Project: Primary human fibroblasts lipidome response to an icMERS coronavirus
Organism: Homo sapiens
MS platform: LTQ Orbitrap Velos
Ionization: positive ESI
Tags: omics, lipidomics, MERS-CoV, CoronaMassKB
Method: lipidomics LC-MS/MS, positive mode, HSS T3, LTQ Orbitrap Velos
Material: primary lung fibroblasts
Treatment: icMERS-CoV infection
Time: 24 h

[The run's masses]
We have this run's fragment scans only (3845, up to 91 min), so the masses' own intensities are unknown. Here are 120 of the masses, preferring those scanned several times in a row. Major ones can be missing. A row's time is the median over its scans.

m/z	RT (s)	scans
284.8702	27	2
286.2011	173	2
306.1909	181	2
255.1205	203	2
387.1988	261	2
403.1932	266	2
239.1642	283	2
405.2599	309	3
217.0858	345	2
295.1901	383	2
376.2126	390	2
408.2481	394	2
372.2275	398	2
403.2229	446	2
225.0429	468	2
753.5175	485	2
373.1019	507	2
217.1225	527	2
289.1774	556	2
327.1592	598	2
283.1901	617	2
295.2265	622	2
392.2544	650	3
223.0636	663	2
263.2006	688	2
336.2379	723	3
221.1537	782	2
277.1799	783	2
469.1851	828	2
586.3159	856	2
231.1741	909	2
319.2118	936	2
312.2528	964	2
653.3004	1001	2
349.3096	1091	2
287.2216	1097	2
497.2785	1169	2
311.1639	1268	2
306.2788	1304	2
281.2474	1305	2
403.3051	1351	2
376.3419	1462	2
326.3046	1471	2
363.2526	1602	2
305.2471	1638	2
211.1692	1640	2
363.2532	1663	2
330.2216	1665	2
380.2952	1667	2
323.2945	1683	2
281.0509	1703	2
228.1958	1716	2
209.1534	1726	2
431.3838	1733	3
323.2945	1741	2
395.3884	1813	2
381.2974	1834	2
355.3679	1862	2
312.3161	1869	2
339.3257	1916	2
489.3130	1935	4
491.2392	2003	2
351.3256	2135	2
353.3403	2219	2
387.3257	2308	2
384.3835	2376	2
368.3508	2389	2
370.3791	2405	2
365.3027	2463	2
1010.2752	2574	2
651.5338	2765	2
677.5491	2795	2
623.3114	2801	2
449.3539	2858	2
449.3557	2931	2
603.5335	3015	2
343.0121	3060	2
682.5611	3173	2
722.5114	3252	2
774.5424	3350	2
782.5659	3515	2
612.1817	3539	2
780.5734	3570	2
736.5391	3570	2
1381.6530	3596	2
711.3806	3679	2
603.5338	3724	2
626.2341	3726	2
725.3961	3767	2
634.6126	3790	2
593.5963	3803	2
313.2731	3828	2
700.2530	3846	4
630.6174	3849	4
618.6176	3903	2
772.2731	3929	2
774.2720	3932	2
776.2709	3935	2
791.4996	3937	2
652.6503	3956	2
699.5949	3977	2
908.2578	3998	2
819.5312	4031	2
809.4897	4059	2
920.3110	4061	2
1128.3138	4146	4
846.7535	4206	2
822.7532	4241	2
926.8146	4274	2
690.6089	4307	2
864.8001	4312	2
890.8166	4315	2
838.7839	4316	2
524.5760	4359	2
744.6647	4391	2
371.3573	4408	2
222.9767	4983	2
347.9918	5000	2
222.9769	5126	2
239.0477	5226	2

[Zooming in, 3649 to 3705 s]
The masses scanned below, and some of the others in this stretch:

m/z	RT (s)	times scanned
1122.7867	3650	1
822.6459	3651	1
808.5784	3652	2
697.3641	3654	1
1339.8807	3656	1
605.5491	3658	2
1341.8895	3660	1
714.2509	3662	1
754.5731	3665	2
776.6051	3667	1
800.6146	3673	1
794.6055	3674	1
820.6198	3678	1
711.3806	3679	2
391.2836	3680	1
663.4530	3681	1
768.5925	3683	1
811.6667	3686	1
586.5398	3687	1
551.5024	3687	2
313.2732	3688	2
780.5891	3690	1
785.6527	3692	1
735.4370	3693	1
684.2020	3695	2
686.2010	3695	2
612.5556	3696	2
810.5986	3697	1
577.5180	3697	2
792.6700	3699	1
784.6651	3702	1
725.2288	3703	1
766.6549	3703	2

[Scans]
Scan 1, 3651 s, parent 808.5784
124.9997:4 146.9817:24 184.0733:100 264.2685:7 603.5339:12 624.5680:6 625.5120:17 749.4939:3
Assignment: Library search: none. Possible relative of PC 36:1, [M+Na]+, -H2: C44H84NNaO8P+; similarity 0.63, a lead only. Formula: undetermined.

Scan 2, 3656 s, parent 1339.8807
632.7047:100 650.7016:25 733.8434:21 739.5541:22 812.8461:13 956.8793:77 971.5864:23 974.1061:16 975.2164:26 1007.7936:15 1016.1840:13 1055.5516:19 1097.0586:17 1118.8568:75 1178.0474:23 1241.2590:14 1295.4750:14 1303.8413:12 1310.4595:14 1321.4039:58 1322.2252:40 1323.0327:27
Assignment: Tentative composition C68H127N2O23+. Another ion of the same compound would help confirm this. Some main peaks are unassigned, so the spectrum may be mixed.

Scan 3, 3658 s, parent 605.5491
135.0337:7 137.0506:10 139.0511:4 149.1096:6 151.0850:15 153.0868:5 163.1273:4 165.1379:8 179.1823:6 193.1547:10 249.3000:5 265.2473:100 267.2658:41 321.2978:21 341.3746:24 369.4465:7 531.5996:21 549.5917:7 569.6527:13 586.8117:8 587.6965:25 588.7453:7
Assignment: The ion is C39H73O4+. This scan alone may not settle the call.

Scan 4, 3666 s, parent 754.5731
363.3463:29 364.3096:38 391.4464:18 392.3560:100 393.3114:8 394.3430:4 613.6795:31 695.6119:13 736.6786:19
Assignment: The ion is C43H81NO7P+. This scan alone may not settle the call. (p = 0.98).
Assigned peaks:
393.3114 C21H46O4P+

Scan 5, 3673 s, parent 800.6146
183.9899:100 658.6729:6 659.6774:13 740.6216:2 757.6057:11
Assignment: Tentative composition C45H87NO8P+. This scan alone may not settle the call. Some main peaks are unassigned, so the spectrum may be mixed.

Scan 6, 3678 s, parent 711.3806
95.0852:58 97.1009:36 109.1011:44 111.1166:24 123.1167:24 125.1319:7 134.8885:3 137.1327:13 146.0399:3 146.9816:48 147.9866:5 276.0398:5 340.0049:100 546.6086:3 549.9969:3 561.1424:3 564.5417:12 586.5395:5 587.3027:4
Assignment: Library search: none. Formula: undetermined. Fragments with one fitting formula: 137.1327 C10H17+, 125.1319 C9H17+, 123.1167 C9H15+, 111.1166 C8H15+, 109.1011 C8H13+, 97.1009 C7H13+, 95.0852 C7H11+.

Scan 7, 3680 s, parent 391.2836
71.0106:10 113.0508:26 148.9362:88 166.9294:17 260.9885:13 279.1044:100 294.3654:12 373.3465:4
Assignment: Tentative composition C24H39O4+. This scan alone may not settle the call. Some main peaks are unassigned, so the spectrum may be mixed.

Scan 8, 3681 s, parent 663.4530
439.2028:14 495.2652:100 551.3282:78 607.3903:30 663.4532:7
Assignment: [M+H]+ of C42H63O4P, probably Tris(2,4-di-tert-butylphenyl)phosphate, CC(C)(C)c1ccc(OP(=O)(Oc2ccc(C(C)(C)C)cc2C(C)(C)C)Oc2ccc(C(C)(C)C)cc2C(C)(C)C)c(C(C)(C)C)c1. (p = 0.80). Class: Organic phosphoric acids and derivatives.
Possible structures for C42H63O4P [M+H]+ (probability):
Tris(2,4-di-tert-butylphenyl)phosphate, CC(C)(C)c1ccc(OP(=O)(Oc2ccc(C(C)(C)C)cc2C(C)(C)C)Oc2ccc(C(C)(C)C)cc2C(C)(C)C)c(C(C)(C)C)c1, p=0.80
tris(3,5-ditert-butylphenyl) phosphate, CC(C)(C)c1cc(OP(=O)(Oc2cc(C(C)(C)C)cc(C(C)(C)C)c2)Oc2cc(C(C)(C)C)cc(C(C)(C)C)c2)cc(C(C)(C)C)c1, p=0.04
none of these, p=0.16
Assigned peaks:
663.4532 precursor
607.3903 C38H56O4P+ loss of C4H8
551.3282 C34H48O4P+
495.2652 C30H40O4P+
439.2028 C26H32O4P+

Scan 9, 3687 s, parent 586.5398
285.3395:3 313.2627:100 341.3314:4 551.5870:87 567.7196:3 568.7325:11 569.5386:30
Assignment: Tentative composition C35H72NO5+.

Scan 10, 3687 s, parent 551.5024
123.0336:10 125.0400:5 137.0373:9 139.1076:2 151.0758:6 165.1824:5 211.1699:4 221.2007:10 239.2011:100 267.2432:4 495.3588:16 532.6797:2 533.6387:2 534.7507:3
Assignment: The ion is C35H67O4+. (p = 0.98). Class: Glycerolipids. This scan alone may not settle the call.
Assigned peaks:
239.2011 C15H27O2+
211.1699 C13H23O2+
151.0758 C9H11O2+

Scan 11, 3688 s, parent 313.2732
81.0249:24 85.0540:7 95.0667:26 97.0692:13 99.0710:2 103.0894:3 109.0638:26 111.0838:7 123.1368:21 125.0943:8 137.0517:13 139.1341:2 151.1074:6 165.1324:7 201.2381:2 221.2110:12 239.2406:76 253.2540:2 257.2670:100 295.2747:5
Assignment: The ion is C19H37O3+. This scan alone may not settle the call. Some main peaks are unassigned, so the spectrum may be mixed.

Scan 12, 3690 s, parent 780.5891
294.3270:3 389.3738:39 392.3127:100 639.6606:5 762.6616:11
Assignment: Tentative composition C45H83NO7P+. This scan alone may not settle the call.

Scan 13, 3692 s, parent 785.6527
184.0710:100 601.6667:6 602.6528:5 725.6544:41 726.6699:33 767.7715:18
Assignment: Tentative composition C45H90N2O6P+. Some main peaks are unassigned, so the spectrum may be mixed.

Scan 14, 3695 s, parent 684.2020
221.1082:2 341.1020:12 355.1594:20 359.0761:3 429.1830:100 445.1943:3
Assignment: Likely siloxane background ion. This scan alone may not settle the call. (p = 0.93)

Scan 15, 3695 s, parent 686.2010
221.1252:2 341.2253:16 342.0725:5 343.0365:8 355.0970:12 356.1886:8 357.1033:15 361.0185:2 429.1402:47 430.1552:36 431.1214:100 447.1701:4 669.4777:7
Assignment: Likely siloxane background ion. This scan alone may not settle the call. (p = 0.93)

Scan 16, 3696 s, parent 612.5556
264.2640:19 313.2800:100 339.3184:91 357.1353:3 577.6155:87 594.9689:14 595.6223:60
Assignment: The ion is C37H74NO5+. Some main peaks are unassigned, so the spectrum may be mixed.

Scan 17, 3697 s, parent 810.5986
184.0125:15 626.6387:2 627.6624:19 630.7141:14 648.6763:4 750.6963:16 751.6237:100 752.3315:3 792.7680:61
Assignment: Tentative composition C46H85NO8P+. Some main peaks are unassigned, so the spectrum may be mixed.

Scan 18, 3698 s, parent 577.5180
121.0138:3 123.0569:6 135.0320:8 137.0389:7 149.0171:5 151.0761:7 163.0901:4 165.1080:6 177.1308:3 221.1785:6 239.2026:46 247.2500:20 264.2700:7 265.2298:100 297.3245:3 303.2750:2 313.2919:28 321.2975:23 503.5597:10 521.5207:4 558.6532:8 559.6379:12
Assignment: The ion is C37H69O4+. This scan alone may not settle the call.

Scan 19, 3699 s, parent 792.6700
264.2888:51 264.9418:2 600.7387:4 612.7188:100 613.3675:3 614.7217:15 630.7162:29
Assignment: The ion is C48H90NO7+. This scan alone may not settle the call. Some main peaks are unassigned, so the spectrum may be mixed.

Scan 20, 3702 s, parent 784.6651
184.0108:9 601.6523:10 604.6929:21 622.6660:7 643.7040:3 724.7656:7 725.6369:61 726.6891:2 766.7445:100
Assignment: The ion is C46H90NO8+. This scan alone may not settle the call. Some main peaks are unassigned, so the spectrum may be mixed.

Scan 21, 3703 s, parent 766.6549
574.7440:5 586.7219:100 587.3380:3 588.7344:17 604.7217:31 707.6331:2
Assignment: The ion is C46H88NO7+. This scan alone may not settle the call. Some main peaks are unassigned, so the spectrum may be mixed.

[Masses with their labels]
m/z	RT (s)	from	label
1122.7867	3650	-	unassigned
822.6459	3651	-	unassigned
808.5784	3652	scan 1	unassigned
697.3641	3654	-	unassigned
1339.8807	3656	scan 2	tentatively C68H127N2O23+ (the spectrum may be mixed)
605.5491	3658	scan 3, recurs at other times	probably C39H73O4+ (perhaps background, or a peak's tail)
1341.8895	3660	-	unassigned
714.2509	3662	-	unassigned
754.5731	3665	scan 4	probably C43H81NO7P+
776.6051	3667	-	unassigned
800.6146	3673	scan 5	tentatively C45H87NO8P+ (the spectrum may be mixed)
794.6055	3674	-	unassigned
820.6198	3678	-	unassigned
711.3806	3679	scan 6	unassigned
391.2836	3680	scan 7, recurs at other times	tentatively C24H39O4+ (the spectrum may be mixed) (perhaps background, or a peak's tail)
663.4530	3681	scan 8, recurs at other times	likely Tris(2,4-di-tert-butylphenyl)phosphate, C42H63O4P [M+H]+, usually a lab contaminant (perhaps background, or a peak's tail)
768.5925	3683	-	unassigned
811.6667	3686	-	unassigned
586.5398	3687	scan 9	tentatively C35H72NO5+
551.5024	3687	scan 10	probably C35H67O4+
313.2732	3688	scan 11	probably C19H37O3+ (the spectrum may be mixed)
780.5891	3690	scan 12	tentatively C45H83NO7P+
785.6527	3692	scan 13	tentatively C45H90N2O6P+ (the spectrum may be mixed)
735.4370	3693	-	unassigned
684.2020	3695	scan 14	probably a siloxane background ion
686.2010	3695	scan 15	probably a siloxane background ion
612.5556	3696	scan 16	probably C37H74NO5+ (the spectrum may be mixed)
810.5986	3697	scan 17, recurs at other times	tentatively C46H85NO8P+ (the spectrum may be mixed) (perhaps background, or a peak's tail)
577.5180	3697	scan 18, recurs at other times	probably C37H69O4+ (perhaps background, or a peak's tail)
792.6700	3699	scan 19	probably C48H90NO7+ (the spectrum may be mixed)
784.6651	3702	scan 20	probably C46H90NO8+ (the spectrum may be mixed)
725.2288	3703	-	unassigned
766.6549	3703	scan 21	probably C46H88NO7+ (the spectrum may be mixed)